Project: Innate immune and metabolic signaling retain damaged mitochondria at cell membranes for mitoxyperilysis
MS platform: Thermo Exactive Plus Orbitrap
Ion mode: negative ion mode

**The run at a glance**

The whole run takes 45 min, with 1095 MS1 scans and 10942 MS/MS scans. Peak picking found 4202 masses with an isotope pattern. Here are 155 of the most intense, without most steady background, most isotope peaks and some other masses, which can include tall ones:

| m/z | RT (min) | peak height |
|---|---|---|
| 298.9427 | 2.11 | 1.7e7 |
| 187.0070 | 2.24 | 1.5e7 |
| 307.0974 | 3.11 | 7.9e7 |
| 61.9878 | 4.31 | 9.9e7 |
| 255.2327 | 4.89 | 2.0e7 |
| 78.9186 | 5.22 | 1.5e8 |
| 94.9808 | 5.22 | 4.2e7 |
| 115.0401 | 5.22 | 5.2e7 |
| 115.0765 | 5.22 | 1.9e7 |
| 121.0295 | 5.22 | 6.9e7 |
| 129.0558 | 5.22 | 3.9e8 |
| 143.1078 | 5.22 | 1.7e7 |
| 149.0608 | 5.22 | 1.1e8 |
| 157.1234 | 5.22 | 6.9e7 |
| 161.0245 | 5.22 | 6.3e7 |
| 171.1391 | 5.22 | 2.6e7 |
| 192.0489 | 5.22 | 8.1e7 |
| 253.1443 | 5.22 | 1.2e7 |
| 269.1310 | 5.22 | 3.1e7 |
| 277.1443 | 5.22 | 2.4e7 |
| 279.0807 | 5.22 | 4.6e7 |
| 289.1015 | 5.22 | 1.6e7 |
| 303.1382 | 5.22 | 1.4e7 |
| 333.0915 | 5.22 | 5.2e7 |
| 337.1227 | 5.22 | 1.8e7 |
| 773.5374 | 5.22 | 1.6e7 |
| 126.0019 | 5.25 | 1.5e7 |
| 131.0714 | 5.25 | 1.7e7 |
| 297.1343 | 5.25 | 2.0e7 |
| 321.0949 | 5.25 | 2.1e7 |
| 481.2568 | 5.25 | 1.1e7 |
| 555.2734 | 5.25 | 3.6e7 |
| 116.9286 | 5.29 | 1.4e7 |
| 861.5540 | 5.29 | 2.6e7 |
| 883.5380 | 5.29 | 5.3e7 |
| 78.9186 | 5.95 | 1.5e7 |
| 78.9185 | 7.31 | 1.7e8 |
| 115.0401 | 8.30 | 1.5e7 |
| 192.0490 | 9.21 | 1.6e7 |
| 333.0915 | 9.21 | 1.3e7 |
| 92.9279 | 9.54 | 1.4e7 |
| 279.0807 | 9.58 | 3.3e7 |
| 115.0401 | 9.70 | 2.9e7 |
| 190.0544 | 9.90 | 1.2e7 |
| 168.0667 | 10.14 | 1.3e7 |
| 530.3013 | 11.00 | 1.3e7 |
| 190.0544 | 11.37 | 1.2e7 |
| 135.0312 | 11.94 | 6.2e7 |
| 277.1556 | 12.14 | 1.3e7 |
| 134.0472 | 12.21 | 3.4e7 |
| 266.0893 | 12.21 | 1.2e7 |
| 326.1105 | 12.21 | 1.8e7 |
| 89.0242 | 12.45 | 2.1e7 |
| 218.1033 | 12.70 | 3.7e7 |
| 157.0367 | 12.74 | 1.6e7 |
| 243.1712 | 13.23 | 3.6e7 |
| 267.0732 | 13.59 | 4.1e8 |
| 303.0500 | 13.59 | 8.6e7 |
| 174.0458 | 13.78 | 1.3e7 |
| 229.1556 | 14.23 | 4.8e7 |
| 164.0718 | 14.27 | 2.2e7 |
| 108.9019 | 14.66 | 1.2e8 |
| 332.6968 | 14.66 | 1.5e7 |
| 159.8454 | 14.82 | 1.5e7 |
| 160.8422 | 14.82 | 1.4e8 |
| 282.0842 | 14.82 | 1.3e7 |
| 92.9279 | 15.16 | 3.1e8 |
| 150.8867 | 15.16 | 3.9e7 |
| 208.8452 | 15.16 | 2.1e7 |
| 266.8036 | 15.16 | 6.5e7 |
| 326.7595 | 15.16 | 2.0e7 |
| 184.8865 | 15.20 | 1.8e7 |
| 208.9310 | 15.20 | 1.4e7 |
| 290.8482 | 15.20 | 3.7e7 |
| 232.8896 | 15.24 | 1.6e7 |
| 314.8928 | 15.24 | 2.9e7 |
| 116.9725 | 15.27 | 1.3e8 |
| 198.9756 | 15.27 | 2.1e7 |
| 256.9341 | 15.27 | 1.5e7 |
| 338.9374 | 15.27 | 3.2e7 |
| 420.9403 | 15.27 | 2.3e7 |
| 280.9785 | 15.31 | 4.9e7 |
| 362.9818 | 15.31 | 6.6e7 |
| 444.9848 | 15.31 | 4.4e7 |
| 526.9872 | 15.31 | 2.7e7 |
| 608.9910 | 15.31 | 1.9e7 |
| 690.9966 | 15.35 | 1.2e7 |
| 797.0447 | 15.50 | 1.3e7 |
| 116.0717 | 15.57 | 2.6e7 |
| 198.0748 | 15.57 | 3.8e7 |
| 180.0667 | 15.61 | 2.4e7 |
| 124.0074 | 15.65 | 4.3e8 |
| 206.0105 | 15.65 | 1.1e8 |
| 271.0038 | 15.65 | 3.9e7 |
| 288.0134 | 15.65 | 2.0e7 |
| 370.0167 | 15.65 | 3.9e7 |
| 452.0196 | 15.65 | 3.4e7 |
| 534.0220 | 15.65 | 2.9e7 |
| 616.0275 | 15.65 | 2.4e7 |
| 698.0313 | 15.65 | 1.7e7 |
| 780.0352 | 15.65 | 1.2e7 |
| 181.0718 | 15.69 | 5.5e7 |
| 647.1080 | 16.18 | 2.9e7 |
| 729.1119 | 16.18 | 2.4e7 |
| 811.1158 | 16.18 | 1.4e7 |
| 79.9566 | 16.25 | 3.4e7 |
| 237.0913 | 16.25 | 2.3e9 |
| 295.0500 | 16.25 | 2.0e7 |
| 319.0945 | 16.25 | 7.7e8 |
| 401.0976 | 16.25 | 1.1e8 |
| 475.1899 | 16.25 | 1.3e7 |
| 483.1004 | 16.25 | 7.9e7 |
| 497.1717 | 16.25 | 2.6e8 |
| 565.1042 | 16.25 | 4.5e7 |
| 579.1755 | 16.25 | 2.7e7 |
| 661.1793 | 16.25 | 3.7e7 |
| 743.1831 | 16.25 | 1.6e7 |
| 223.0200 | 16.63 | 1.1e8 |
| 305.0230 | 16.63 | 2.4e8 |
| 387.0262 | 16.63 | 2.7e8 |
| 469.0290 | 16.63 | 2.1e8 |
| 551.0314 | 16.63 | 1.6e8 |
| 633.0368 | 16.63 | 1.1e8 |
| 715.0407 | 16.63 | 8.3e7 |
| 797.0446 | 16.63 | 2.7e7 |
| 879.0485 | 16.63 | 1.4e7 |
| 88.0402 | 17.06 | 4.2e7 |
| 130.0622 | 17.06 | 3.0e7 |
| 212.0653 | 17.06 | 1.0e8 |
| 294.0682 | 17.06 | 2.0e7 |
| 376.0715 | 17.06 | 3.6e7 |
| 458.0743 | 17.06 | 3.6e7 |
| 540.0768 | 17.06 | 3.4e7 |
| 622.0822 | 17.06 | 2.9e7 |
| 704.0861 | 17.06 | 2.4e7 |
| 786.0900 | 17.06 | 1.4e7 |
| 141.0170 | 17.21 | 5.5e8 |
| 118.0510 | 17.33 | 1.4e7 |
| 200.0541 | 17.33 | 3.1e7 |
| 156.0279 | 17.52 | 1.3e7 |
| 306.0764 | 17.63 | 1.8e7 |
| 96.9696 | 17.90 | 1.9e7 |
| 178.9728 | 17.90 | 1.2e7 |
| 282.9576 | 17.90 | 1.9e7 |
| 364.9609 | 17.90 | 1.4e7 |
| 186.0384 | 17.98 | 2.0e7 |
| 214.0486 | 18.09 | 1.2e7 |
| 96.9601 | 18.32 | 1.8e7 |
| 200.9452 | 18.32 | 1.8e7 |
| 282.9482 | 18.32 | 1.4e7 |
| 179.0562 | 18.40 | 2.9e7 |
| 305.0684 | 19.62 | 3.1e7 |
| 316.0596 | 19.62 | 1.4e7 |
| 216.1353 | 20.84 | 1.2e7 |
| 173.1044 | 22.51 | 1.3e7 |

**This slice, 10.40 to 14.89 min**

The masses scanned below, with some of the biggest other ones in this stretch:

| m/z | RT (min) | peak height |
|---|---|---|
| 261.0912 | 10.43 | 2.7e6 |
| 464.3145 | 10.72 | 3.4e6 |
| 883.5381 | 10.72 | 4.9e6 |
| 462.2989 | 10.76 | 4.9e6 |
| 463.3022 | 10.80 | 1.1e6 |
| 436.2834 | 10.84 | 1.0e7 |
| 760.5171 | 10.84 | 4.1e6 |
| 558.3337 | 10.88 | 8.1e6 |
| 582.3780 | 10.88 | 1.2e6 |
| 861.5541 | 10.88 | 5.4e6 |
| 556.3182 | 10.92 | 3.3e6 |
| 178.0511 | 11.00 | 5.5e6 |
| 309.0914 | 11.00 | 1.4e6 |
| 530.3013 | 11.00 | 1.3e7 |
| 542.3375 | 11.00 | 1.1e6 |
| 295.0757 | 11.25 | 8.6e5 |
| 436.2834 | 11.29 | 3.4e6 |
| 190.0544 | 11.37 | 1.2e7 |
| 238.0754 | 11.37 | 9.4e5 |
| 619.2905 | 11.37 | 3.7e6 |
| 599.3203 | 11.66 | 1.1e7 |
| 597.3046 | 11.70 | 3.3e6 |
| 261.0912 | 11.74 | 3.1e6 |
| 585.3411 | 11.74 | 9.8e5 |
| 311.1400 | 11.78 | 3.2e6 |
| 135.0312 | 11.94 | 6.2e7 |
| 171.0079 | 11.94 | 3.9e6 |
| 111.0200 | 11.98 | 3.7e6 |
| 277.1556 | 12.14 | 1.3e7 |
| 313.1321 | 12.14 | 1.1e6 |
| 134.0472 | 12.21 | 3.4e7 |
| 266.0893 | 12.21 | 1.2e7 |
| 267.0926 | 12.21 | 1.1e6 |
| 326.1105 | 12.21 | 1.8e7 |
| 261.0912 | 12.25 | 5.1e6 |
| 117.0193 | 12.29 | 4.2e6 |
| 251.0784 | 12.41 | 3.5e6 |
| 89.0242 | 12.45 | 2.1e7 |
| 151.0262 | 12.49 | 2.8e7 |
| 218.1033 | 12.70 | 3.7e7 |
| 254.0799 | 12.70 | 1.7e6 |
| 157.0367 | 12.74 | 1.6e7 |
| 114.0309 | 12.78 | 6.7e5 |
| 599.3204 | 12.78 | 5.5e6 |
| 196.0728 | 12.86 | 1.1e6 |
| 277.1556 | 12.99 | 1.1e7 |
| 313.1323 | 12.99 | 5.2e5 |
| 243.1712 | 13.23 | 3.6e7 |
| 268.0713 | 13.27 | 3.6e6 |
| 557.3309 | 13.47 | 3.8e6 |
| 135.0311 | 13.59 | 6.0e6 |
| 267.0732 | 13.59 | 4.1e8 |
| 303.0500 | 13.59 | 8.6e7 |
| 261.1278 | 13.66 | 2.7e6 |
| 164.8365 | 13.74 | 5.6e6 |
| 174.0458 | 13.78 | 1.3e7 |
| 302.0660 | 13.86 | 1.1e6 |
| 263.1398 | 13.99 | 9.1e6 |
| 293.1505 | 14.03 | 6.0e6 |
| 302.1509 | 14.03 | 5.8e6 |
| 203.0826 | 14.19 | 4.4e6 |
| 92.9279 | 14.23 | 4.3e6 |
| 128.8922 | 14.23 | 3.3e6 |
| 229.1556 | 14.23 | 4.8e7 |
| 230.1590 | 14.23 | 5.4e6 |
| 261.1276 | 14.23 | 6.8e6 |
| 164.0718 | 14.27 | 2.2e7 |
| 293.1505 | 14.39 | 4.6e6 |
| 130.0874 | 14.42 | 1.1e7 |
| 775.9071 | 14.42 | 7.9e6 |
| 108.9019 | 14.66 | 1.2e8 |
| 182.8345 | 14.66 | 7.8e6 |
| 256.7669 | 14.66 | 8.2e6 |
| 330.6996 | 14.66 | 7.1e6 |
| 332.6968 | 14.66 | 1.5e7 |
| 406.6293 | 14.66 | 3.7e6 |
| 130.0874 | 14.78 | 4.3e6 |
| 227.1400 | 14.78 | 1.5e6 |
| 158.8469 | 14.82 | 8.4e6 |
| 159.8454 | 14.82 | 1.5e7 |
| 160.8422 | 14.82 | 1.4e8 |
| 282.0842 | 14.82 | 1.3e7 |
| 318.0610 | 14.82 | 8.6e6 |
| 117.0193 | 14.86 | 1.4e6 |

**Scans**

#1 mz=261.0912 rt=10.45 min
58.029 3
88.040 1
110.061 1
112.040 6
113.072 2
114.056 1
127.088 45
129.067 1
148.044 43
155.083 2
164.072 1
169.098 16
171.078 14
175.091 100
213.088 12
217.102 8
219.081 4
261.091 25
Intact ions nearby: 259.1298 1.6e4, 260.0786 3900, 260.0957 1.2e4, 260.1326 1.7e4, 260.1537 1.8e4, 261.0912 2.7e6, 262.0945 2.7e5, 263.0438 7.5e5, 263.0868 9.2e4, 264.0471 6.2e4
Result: Ion C10H17N2O4S-, likely [M-H]- of C10H18N2O4S; structure open. (p = 0.99). Class: Carboxylic acids and derivatives.
Ranked candidates for C10H18N2O4S [M-H]-: 2-(2-acetamidopropanoylamino)-4-methylsulfanylbutanoic acid, CSCCC(NC(=O)C(C)NC(C)=O)C(=O)O (in silico) (0.22) | something else (0.78)
Assigned peaks: 112.040 C5H6NO2- | 127.088 C6H11N2O- | 148.044 C5H10NO2S- | 169.098 C8H13N2O2- | 171.078 C7H11N2O3- | 175.091 C7H15N2OS- | 213.088 C9H13N2O4- | 217.102 C9H17N2O2S- | 261.091 precursor

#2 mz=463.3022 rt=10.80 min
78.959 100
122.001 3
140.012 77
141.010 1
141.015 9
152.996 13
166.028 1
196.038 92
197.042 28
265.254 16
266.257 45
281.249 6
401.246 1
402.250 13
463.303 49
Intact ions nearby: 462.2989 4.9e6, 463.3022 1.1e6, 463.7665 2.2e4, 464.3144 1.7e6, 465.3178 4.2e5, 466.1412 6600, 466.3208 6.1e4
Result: Ion formula C23H45NO6P-; adduct and structure open. (p = 0.97) Class: Glycerophospholipids. What was isolated is the M+1 isotope of that ion.

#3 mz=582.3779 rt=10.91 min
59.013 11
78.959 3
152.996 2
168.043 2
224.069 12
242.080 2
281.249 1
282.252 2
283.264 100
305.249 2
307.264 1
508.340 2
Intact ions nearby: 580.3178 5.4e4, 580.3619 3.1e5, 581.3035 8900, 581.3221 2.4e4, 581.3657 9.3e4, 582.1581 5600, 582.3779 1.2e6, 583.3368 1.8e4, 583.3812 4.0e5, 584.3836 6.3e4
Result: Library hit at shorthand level: LPC 18:0 | C26H54NO7P | [M+CH3COO]-. (lysophosphatidylcholine).
Assigned peaks: 78.959 O3P- | 152.996 C3H6O5P- | 168.043 C4H11NO4P- | 224.069 C7H15NO5P- | 242.080 C7H17NO6P- | 283.264 C18H35O2-

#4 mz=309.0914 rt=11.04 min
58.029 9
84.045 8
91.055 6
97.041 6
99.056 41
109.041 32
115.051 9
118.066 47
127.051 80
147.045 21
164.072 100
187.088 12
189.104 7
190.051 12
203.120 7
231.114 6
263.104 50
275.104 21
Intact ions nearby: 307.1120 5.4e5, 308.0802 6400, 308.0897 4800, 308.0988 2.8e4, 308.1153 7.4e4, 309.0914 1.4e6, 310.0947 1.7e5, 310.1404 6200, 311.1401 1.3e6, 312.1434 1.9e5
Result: Ion C14H17N2O4S-, likely [M-H]- of C14H18N2O4S; structure open. (p = 0.99). Class: Carboxylic acids and derivatives.
Ranked candidates for C14H18N2O4S [M-H]-: CC(=O)NC(CS)C(=O)NC(Cc1ccccc1)C(=O)O (in silico) (0.15) | something else (0.85)
Assigned peaks: 58.029 C2H4NO- | 84.045 C4H6NO- | 91.055 C7H7- | 97.041 C4H5N2O- | 99.056 C4H7N2O- | 109.041 C5H5N2O- | 115.051 C4H7N2O2- | 118.066 C8H8N- | 127.051 C5H7N2O2- | 147.045 C9H7O2- | 164.072 C9H10NO2- | 187.088 C11H11N2O- | 189.104 C11H13N2O- | 190.051 C10H8NO3- | 203.120 C12H15N2O- | 231.114 C13H15N2O2- | 263.104 C13H15N2O4- | 275.104 C14H15N2O4-

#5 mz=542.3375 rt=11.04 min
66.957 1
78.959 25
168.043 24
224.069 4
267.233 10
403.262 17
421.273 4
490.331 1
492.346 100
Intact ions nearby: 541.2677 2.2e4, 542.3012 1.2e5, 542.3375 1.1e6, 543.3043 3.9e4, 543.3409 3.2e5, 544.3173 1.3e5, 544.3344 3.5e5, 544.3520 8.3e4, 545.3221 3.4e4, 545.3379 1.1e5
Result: Candidate ion formulas, none certain: C25H54NO7P2-, score 0.63; C26H54ClNO6P-, score 0.18. Under C25H54NO7P2-: peaks explained: 267.233 C17H31O2-, 168.043 C4H11NO4P-, 78.959 O3P-. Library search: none.

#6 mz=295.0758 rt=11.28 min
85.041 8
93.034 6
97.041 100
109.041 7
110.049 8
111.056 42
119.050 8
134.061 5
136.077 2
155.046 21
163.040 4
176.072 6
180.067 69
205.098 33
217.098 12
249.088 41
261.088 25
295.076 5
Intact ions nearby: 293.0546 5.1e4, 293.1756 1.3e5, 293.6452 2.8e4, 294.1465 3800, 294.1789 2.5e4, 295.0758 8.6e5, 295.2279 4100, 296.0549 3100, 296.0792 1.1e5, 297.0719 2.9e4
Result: [M-H]- of C13H16N2O4S; a weak lead is O=C(O)C(Cc1ccc(O)cc1)NC(=O)C1CSCN1 or something close to it. (p = 0.52). Class: Carboxylic acids and derivatives.
Ranked candidates for C13H16N2O4S [M-H]-: O=C(O)C(Cc1ccc(O)cc1)NC(=O)C1CSCN1 (0.41) | something else (0.59)
Assigned peaks: 85.041 C3H5N2O- | 93.034 C6H5O- | 97.041 C4H5N2O- | 109.041 C5H5N2O- | 111.056 C5H7N2O- | 119.050 C8H7O- | 134.061 C8H8NO- | 155.046 C6H7N2O3- | 163.040 C9H7O3- | 176.072 C10H10NO2- | 180.067 C9H10NO3- | 205.098 C11H13N2O2- | 217.098 C12H13N2O2- | 249.088 C12H13N2O4- | 261.088 C13H13N2O4- | 295.076 precursor

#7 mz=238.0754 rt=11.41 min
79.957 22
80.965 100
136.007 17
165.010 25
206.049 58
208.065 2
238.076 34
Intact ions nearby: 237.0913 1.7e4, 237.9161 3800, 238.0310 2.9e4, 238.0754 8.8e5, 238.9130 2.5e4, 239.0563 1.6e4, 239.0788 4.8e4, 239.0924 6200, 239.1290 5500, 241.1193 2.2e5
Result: Ion C8H16NO5S-, likely [M-H]- of C8H17NO5S; structure open. (p = 0.97).
Assigned peaks: 80.965 HO3S- | 136.007 C3H6NO3S- | 206.049 C7H12NO4S- | 238.076 precursor

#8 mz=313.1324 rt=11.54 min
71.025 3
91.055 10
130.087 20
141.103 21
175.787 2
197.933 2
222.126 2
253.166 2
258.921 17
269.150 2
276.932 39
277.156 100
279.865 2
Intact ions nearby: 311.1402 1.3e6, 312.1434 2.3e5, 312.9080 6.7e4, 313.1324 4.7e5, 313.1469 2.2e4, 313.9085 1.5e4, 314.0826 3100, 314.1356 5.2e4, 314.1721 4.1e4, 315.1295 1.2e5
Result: [M+Cl]- of C15H22N2O3; a weak lead is H-Phe-Leu-OH, CC(C)CC(NC(=O)C(N)Cc1ccccc1)C(=O)O or something close to it. (p = 0.56). Class: Carboxylic acids and derivatives.
Ranked candidates for C15H22N2O3 [M+Cl]-: H-Phe-Leu-OH, CC(C)CC(NC(=O)C(N)Cc1ccccc1)C(=O)O (0.11) | Phenylalanylisoleucine, CCC(C)C(NC(=O)C(N)Cc1ccccc1)C(=O)O (0.11) | something else (0.78)
Assigned peaks: 91.055 C7H7- | 130.087 C6H12NO2- | 141.103 C7H13N2O- | 277.156 C15H21N2O3-

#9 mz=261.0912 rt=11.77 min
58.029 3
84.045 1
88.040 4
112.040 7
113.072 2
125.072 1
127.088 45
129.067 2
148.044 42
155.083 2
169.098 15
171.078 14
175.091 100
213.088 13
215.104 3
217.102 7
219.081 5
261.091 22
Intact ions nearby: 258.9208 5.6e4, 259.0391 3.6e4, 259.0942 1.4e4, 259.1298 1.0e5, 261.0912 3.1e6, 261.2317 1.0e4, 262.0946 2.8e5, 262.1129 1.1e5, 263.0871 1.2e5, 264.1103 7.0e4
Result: Ion C10H17N2O4S-, likely [M-H]- of C10H18N2O4S; structure open. (p = 0.99). Class: Carboxylic acids and derivatives.
Ranked candidates for C10H18N2O4S [M-H]-: 2-(2-acetamidopropanoylamino)-4-methylsulfanylbutanoic acid, CSCCC(NC(=O)C(C)NC(C)=O)C(=O)O (in silico) (0.22) | something else (0.78)
Assigned peaks: 88.040 C3H6NO2- | 112.040 C5H6NO2- | 127.088 C6H11N2O- | 148.044 C5H10NO2S- | 169.098 C8H13N2O2- | 171.078 C7H11N2O3- | 175.091 C7H15N2OS- | 213.088 C9H13N2O4- | 217.102 C9H17N2O2S- | 219.081 C8H15N2O3S- | 261.091 precursor

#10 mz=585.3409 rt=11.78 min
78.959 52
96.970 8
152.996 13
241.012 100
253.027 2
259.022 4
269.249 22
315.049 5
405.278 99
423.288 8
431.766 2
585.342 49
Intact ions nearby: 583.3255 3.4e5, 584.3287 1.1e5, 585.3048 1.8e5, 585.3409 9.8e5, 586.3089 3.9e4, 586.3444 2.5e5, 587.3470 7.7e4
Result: Ion formula C27H54O11P-; adduct and structure open. (p = 1.00). Class: Glycerophospholipids.
Assigned peaks: 78.959 O3P- | 96.970 H2O4P- | 152.996 C3H6O5P- | 241.012 C6H10O8P- | 269.249 C17H33O2- | 315.049 C9H16O10P- | 405.278 C21H42O5P- | 423.288 C21H44O6P- | 585.342 precursor

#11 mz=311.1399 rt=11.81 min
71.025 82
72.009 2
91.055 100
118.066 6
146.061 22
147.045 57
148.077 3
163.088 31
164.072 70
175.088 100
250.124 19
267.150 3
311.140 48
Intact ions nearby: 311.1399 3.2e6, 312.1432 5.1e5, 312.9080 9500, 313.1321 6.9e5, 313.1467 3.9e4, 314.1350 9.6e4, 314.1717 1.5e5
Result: Ion formula C18H19N2O3-; adduct and structure open. (p = 1.00). Class: Carboxylic acids and derivatives.
Assigned peaks: 71.025 C2H3N2O- | 91.055 C7H7- | 118.066 C8H8N- | 146.061 C9H8NO- | 147.045 C9H7O2- | 163.088 C9H11N2O- | 164.072 C9H10NO2- | 175.088 C10H11N2O- | 250.124 C17H16NO- | 311.140 precursor

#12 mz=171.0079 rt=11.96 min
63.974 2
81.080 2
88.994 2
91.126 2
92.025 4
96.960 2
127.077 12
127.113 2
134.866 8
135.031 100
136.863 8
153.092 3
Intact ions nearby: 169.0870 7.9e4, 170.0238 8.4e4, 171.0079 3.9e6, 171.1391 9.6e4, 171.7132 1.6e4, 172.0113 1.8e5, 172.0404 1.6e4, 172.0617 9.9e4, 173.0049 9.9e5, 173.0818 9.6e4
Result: Ion formula C5H4ClN4O-; adduct and structure open. (p = 0.99).
Ranked candidates for C5H4N4O [M+Cl]-: Hypoxanthine, Oc1ncnc2nc[nH]c12 (0.18) | Allopurinol, Oc1ncnc2n[nH]cc12 (0.09) | 2-Hydroxypurine, O=c1ncc2[nH]cnc2[nH]1 (0.03) | something else (0.70)
Assigned peaks: 135.031 C5H3N4O-

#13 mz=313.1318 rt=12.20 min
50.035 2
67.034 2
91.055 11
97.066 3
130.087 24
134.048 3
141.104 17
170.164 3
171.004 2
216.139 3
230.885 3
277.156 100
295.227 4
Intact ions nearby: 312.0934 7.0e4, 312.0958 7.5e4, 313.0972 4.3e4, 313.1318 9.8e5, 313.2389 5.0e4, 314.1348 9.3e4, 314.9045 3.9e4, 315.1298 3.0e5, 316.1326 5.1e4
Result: [M+Cl]- of C15H22N2O3; a weak lead is H-Phe-Leu-OH, CC(C)CC(NC(=O)C(N)Cc1ccccc1)C(=O)O or something close to it. (p = 0.58). Class: Carboxylic acids and derivatives.
Ranked candidates for C15H22N2O3 [M+Cl]-: H-Phe-Leu-OH, CC(C)CC(NC(=O)C(N)Cc1ccccc1)C(=O)O (0.08) | Phenylalanylisoleucine, CCC(C)C(NC(=O)C(N)Cc1ccccc1)C(=O)O (0.08) | something else (0.84)
Assigned peaks: 91.055 C7H7- | 130.087 C6H12NO2- | 141.104 C7H13N2O- | 277.156 C15H21N2O3-

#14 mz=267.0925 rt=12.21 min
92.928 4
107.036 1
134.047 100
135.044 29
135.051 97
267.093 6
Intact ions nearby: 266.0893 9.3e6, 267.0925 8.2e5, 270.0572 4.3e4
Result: Likely Adenosine, Nc1ncnc2c1ncn2C1OC(CO)C(O)C1O (C10H13N5O4, [M-H]-). What was isolated is the M+1 isotope of that ion. (p = 0.71)

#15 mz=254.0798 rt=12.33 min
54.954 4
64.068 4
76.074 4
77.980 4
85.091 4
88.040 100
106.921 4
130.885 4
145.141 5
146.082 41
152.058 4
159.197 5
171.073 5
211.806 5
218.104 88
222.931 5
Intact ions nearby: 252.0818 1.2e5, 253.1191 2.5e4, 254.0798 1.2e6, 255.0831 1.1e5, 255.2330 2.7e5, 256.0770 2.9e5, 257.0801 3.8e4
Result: Likely pantothenic acid, CC(C)(CO)C(O)C(=O)NCCC(=O)O (C9H17NO5, [M+Cl]-). (p = 0.89). Class: Organooxygen compounds. This ion alone may not settle the call.
Assigned peaks: 88.040 C3H6NO2- | 146.082 C6H12NO3- (piece *NC(=O)C(O)C(C)(C)CO) | 218.104 C9H16NO5-

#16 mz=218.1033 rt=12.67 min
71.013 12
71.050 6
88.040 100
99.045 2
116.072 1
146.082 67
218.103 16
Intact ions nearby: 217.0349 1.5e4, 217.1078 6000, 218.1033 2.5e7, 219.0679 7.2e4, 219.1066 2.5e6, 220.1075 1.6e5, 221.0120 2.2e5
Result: This mass peaks at the same time as that of scan 15, and together they fit one molecule, C9H17NO5, as [M+Cl]- there and [M-H]- here. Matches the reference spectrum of pantothenic acid. Formula C9H17NO5, ion [M-H]-, structure CC(C)(CO)C(O)C(=O)NCCC(=O)O. Compound class: Organooxygen compounds.
Assigned peaks: 71.013 C3H3O2- | 71.050 C4H7O- (piece *C(C)(C)CO) | 88.040 C3H6NO2- | 99.045 C5H7O2- | 116.072 C5H10NO2- | 146.082 C6H12NO3- (piece *NC(=O)C(O)C(C)(C)CO) | 218.103 precursor

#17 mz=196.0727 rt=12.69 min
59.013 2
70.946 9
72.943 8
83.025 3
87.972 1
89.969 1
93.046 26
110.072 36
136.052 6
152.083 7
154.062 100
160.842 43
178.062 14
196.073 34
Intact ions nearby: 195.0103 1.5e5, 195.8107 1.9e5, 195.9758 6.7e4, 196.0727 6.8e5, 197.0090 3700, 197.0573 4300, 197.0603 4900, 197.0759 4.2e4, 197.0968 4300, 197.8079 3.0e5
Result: [M-H]- of C8H11N3O3; a weak lead is N-Acetylhistidine, CC(=O)NC(Cc1cnc[nH]1)C(=O)O or something close to it. (p = 0.52).
Ranked candidates for C8H11N3O3 [M-H]-: N-Acetylhistidine, CC(=O)NC(Cc1cnc[nH]1)C(=O)O (0.44) | something else (0.56)
Assigned peaks: 93.046 C5H5N2- | 110.072 C5H8N3- | 136.052 C6H6N3O- | 152.083 C7H10N3O- | 154.062 C6H8N3O2- | 178.062 C8H8N3O2- | 196.073 precursor

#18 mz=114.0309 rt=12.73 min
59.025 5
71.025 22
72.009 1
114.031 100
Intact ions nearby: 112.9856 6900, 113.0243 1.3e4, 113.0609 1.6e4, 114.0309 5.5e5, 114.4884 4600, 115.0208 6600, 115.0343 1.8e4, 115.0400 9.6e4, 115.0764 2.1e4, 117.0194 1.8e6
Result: Ion C3H4N3O2-, likely [M-H]- of C3H5N3O2; structure open. (p = 1.00).
Ranked candidates for C3H5N3O2 [M-H]-: 1,3,5-triazinane-2,4-dione, O=C1NCNC(=O)N1 (0.11) | 1,2,4-triazinane-3,5-dione, O=C1CNNC(=O)N1 (0.08) | NC1=NC(=O)NC1O (in silico) (0.06) | something else (0.75)
Assigned peaks: 71.025 C2H3N2O- | 114.031 precursor

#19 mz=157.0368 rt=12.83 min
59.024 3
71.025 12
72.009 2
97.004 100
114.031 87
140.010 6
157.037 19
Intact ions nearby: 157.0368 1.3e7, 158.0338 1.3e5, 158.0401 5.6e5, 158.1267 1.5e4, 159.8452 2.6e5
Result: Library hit: Allantoin; C4H6N4O3; [M-H]-; N=C(O)NC1N=C(O)N=C1O. The spectrum does not separate it from allantonin (NC(=O)Nc1[nH]c(=O)[nH]c1O). (Organoheterocyclic compounds > Azoles).
Assigned peaks: 71.025 C2H3N2O- | 72.009 C2H2NO2- | 97.004 C3HN2O2- | 114.031 C3H4N3O2- | 140.010 C4H2N3O3- | 157.037 precursor

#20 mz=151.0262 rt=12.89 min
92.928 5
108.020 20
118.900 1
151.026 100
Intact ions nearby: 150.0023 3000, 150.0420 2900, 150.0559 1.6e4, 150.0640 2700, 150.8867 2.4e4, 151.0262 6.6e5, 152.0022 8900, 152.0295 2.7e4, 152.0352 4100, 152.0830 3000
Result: Ion C5H3N4O2-, likely [M-H]- of C5H4N4O2; structure open. (p = 0.98).
Ranked candidates for C5H4N4O2 [M-H]-: Oxypurinol, O=c1nc2[nH][nH]cc-2c(=O)[nH]1 (0.14) | something else (0.86)
Assigned peaks: 108.020 C4H2N3O- | 151.026 precursor

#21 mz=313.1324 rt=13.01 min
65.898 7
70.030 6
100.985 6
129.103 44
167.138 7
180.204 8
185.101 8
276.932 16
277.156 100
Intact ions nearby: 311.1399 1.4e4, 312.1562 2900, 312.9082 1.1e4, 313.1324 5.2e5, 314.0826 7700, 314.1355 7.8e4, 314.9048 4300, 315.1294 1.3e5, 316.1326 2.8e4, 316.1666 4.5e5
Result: Likely H-Ile-Phe, CCC(C)C(N)C(=O)NC(Cc1ccccc1)C(=O)O or a close isomer (C15H22N2O3, [M+Cl]-). (p = 0.90). Class: Carboxylic acids and derivatives. This ion alone may not settle the call.
Assigned peaks: 70.030 C3H4NO- | 129.103 C6H13N2O- | 277.156 C15H21N2O3-

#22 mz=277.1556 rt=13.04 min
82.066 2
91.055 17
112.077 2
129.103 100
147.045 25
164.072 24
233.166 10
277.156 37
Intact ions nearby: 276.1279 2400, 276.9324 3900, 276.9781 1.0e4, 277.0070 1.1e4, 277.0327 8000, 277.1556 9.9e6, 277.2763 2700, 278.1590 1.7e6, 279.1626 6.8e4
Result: Elutes with scan 21, and together they fit one molecule, C15H22N2O3, as [M+Cl]- there and [M-H]- here. The ion is then C15H21N2O3-.
Assigned peaks: 91.055 C7H7- | 129.103 C6H13N2O- | 147.045 C9H7O2- | 164.072 C9H10NO2- | 233.166 C14H21N2O- | 277.156 precursor

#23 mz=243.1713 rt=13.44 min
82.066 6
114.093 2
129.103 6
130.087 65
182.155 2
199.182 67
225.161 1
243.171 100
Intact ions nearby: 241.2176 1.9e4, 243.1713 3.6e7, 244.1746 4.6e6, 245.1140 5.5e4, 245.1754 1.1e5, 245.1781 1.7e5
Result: Ion formula C12H23N2O3-; adduct and structure open. (p = 1.00). Class: Carboxylic acids and derivatives.
Assigned peaks: 82.066 C5H8N- | 129.103 C6H13N2O- | 130.087 C6H12NO2- | 199.182 C11H23N2O- | 243.171 precursor

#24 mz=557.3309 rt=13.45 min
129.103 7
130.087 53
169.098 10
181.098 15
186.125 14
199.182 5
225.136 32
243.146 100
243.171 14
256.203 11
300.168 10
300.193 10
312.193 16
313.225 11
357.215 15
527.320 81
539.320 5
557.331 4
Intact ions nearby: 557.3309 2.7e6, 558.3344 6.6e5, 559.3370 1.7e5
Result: Ion C25H45N6O8-, likely [M-H]- of C25H46N6O8; structure open. (p = 0.99).
Assigned peaks: 129.103 C6H13N2O- | 130.087 C6H12NO2- | 169.098 C8H13N2O2- | 181.098 C9H13N2O2- | 186.125 C8H16N3O2- | 199.182 C11H23N2O- | 225.136 C10H17N4O2- | 243.146 C10H19N4O3- | 243.171 C12H23N2O3- | 256.203 C13H26N3O2- | 300.168 C12H22N5O4- | 300.193 C14H26N3O4- | 312.193 C15H26N3O4- | 313.225 C15H29N4O3- | 357.215 C16H29N4O5- | 527.320 C24H43N6O7- | 539.320 C25H43N6O7- | 557.331 precursor

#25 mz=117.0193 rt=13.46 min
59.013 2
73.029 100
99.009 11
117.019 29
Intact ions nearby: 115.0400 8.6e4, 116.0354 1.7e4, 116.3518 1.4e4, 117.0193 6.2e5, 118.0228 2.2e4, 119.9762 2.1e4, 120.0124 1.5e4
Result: Likely Succinic acid, O=C(O)CCC(=O)O (C4H6O4, [M-H]-). (p = 0.78).
Ranked candidates for C4H6O4 [M-H]-: Succinic acid, O=C(O)CCC(=O)O (0.78) | something else (0.22)
Assigned peaks: 73.029 C3H5O2- | 99.009 C4H3O3- | 117.019 precursor

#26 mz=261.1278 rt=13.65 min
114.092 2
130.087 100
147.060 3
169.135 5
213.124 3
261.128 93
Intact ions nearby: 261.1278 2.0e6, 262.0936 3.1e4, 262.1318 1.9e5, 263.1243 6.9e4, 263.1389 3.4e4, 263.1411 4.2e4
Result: Ion C11H21N2O3S-, likely [M-H]- of C11H22N2O3S; structure open. (p = 1.00). Class: Carboxylic acids and derivatives.
Ranked candidates for C11H22N2O3S [M-H]-: methionylisoleucine, CCC(C)C(NC(=O)C(N)CCSC)C(=O)O (0.08) | Met-Leu, CSCCC(N)C(=O)NC(CC(C)C)C(=O)O (0.06) | something else (0.86)
Assigned peaks: 130.087 C6H12NO2- | 169.135 C9H17N2O- | 261.128 precursor

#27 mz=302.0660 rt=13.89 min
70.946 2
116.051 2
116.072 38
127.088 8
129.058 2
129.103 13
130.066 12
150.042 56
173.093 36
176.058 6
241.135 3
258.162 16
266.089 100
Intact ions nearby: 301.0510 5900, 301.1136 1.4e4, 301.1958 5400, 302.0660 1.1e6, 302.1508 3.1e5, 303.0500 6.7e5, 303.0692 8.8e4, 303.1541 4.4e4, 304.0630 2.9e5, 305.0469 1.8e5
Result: Likely 2'-Deoxyguanosine, N=c1nc(O)c2ncn(C3CC(O)C(CO)O3)c2[nH]1 (C10H13N5O4, [M+Cl]-). (p = 0.77). Class: Purine nucleosides.
Ranked candidates for C10H13N5O4 [M+Cl]-: 2'-Deoxyguanosine, N=c1nc(O)c2ncn(C3CC(O)C(CO)O3)c2[nH]1 (0.77) | something else (0.23)
Assigned peaks: 116.072 C5H10NO2- | 127.088 C6H11N2O- | 150.042 C5H4N5O- (piece *n1cnc2c(O)nc(=N)[nH]c21) | 173.093 C7H13N2O3- | 176.058 C7H6N5O- | 266.089 C10H12N5O4-

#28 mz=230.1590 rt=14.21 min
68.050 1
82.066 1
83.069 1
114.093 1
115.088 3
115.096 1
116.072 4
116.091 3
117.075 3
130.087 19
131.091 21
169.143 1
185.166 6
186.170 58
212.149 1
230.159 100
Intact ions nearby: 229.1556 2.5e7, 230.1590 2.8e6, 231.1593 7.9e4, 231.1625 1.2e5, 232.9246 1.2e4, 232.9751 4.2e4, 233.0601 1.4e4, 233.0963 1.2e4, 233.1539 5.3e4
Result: Ion formula C11H21N2O3-; adduct and structure open. What was isolated is the M+1 isotope of that ion.

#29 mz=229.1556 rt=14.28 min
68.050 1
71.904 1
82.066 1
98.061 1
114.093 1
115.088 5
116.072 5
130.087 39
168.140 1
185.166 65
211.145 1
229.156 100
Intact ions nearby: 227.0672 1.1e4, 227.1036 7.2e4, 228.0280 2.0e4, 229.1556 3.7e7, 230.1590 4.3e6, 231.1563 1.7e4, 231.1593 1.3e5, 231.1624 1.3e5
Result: Ion C11H21N2O3-, likely [M-H]- of C11H22N2O3; structure open. (p = 0.99). Class: Carboxylic acids and derivatives.
Ranked candidates for C11H22N2O3 [M-H]-: Valylleucine, CC(C)CC(NC(=O)C(N)C(C)C)C(=O)O (0.24) | ValylIsoleucine, CCC(C)C(NC(=O)C(N)C(C)C)C(=O)O (0.15) | Leucylvaline, CC(C)CC(N)C(=O)NC(C(=O)O)C(C)C (0.03) | something else (0.58)
Assigned peaks: 115.088 C5H11N2O- | 116.072 C5H10NO2- | 130.087 C6H12NO2- | 185.166 C10H21N2O- | 229.156 precursor

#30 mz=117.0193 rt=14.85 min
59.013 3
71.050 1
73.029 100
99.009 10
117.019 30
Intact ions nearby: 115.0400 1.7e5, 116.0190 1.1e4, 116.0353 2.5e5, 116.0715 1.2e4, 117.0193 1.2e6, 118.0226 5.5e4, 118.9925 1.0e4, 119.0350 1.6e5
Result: Likely Succinic acid, O=C(O)CCC(=O)O (C4H6O4, [M-H]-). (p = 0.78).
Ranked candidates for C4H6O4 [M-H]-: Succinic acid, O=C(O)CCC(=O)O (0.78) | something else (0.22)
Assigned peaks: 73.029 C3H5O2- | 99.009 C4H3O3- | 117.019 precursor

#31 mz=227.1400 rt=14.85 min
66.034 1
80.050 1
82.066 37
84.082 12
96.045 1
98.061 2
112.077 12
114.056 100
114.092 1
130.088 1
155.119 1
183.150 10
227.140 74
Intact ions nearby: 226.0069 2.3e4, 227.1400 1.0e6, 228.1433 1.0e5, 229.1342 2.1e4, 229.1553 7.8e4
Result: Likely Leucylproline, CC(C)CC(N)C(=O)N1CCCC1C(=O)O or a close isomer (C11H20N2O3, [M-H]-). (p = 0.75). Class: Carboxylic acids and derivatives.
Assigned peaks: 82.066 C5H8N- | 84.082 C5H10N- | 112.077 C6H10NO- | 114.056 C5H8NO2- | 183.150 C10H19N2O- | 227.140 precursor

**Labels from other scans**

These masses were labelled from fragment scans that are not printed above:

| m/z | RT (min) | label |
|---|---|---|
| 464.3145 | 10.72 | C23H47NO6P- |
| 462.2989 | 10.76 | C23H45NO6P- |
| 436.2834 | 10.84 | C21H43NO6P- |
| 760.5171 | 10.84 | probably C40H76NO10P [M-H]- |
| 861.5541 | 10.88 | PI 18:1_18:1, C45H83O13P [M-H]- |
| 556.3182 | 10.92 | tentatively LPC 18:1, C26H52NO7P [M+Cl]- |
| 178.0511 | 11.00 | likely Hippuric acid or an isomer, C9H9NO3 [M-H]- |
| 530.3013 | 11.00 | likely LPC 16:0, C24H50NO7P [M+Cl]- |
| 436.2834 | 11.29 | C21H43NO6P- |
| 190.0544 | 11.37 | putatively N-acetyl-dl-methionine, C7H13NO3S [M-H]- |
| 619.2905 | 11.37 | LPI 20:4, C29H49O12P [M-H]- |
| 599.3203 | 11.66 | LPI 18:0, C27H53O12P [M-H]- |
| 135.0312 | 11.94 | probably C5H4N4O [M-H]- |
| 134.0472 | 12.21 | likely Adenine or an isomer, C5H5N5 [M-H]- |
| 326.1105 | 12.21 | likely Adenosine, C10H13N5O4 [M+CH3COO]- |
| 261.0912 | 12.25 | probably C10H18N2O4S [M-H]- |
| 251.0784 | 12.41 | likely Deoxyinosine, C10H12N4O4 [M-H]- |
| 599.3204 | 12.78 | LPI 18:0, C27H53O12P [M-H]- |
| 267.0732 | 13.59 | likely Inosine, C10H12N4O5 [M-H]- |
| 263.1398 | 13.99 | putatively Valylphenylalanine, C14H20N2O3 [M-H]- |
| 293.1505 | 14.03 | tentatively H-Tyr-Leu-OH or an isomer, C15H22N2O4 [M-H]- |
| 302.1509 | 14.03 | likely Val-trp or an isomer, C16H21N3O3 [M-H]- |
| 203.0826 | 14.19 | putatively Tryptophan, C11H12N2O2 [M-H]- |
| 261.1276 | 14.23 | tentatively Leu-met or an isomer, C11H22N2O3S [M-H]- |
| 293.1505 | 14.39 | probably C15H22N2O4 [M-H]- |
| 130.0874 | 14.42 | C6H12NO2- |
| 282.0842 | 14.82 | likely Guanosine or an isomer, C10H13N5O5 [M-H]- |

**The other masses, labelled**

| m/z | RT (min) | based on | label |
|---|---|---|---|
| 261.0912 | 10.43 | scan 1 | probably C10H18N2O4S [M-H]- |
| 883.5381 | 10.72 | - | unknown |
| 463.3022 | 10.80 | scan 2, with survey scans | probably an isotope peak of 462.2989 |
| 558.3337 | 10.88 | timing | probably [M+Cl]- of the molecule that gives 582.3780 (putatively LPC 18:0) |
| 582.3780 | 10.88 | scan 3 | putatively LPC 18:0, C26H54NO7P [M+CH3COO]- |
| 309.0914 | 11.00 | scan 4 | probably C14H18N2O4S [M-H]- |
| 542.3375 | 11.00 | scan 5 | unknown |
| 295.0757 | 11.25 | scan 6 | tentatively O=C(O)C(Cc1ccc(O)cc1)NC(=O)C1CSCN1 or an isomer, C13H16N2O4S [M-H]- |
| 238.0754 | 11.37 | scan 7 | probably C8H17NO5S [M-H]- |
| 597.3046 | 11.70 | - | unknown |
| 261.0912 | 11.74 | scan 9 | probably C10H18N2O4S [M-H]- |
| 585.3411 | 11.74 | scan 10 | C27H54O11P- |
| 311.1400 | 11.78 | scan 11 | C18H19N2O3- |
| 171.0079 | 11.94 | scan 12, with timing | probably [M+Cl]- of the molecule that gives 135.0312 (C5H4N4O) |
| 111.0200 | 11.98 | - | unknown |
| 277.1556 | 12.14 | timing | probably [M-H]- of the molecule that gives 313.1321 (tentatively H-Phe-Leu-OH or an isomer) |
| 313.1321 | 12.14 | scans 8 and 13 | tentatively H-Phe-Leu-OH or an isomer, C15H22N2O3 [M+Cl]- |
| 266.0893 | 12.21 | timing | probably [M-H]- of the molecule that gives 326.1105 (likely Adenosine) |
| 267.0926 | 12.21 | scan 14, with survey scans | probably an isotope peak of 266.0893 |
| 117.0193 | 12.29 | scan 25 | likely Succinic acid, C4H6O4 [M-H]- |
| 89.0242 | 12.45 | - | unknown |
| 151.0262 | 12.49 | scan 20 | probably C5H4N4O2 [M-H]- |
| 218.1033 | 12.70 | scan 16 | putatively pantothenic acid, C9H17NO5 [M-H]- |
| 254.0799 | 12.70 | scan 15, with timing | probably [M+Cl]- of the molecule that gives 218.1033 (putatively pantothenic acid) |
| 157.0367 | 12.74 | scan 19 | putatively Allantoin or an isomer, C4H6N4O3 [M-H]- |
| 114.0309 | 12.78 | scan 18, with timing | C3H4N3O2-, probably an in-source fragment of the molecule that gives 157.0367 (putatively Allantoin or an isomer) |
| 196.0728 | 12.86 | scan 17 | tentatively N-Acetylhistidine or an isomer, C8H11N3O3 [M-H]- |
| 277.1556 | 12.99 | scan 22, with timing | probably [M-H]- of the molecule that gives 313.1323 (likely H-Ile-Phe or an isomer) |
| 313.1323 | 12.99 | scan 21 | likely H-Ile-Phe or an isomer, C15H22N2O3 [M+Cl]- |
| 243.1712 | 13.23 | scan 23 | C12H23N2O3- |
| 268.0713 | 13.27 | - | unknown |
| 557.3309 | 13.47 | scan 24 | probably C25H46N6O8 [M-H]- |
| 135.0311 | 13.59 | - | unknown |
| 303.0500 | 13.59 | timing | probably [M+Cl]- of the molecule that gives 267.0732 (likely Inosine) |
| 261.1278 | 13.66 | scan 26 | probably C11H22N2O3S [M-H]- |
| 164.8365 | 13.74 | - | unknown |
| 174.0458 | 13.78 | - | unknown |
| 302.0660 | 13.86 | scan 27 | likely 2'-Deoxyguanosine, C10H13N5O4 [M+Cl]- |
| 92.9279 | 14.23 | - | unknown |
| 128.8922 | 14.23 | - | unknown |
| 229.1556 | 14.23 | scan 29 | probably C11H22N2O3 [M-H]- |
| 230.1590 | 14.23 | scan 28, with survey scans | probably an isotope peak of 229.1556 |
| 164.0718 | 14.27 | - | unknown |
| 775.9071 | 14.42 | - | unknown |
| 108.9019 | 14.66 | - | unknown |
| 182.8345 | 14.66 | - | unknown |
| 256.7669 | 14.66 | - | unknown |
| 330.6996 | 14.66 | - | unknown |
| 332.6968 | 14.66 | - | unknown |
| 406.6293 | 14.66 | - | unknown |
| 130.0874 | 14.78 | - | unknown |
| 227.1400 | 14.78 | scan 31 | likely Leucylproline or an isomer, C11H20N2O3 [M-H]- |
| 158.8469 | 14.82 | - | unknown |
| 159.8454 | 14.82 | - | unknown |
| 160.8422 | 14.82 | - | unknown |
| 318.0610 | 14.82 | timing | probably [M+Cl]- of the molecule that gives 282.0842 (likely Guanosine or an isomer) |
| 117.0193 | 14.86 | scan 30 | likely Succinic acid, C4H6O4 [M-H]- |

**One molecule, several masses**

- At 10.88 min, 2 masses probably come from one molecule, putatively LPC 18:0 (C26H54NO7P): 582.3780 [M+CH3COO]- and 558.3337 [M+Cl]-.
- At 11.94 min, 2 masses probably come from one molecule, C5H4N4O: 135.0312 [M-H]- and 171.0079 [M+Cl]-.
- At 12.14 min, 2 masses probably come from one molecule, tentatively H-Phe-Leu-OH or an isomer (C15H22N2O3): 313.1321 [M+Cl]- and 277.1556 [M-H]-.
- At 12.21 min, 2 masses probably come from one molecule, likely Adenosine (C10H13N5O4): 326.1105 [M+CH3COO]- and 266.0893 [M-H]-.
- At 12.70 min, 2 masses probably come from one molecule, putatively pantothenic acid (C9H17NO5): 218.1033 [M-H]- and 254.0799 [M+Cl]-.
- At 12.74 min, 2 masses probably come from one molecule, putatively Allantoin or an isomer (C4H6N4O3): 157.0367 [M-H]- and 114.0309 fragment.
- At 12.99 min, 2 masses probably come from one molecule, likely H-Ile-Phe or an isomer (C15H22N2O3): 313.1323 [M+Cl]- and 277.1556 [M-H]-.
- At 13.59 min, 2 masses probably come from one molecule, likely Inosine (C10H12N4O5): 267.0732 [M-H]- and 303.0500 [M+Cl]-.
- At 14.82 min, 2 masses probably come from one molecule, likely Guanosine or an isomer (C10H13N5O5): 282.0842 [M-H]- and 318.0610 [M+Cl]-.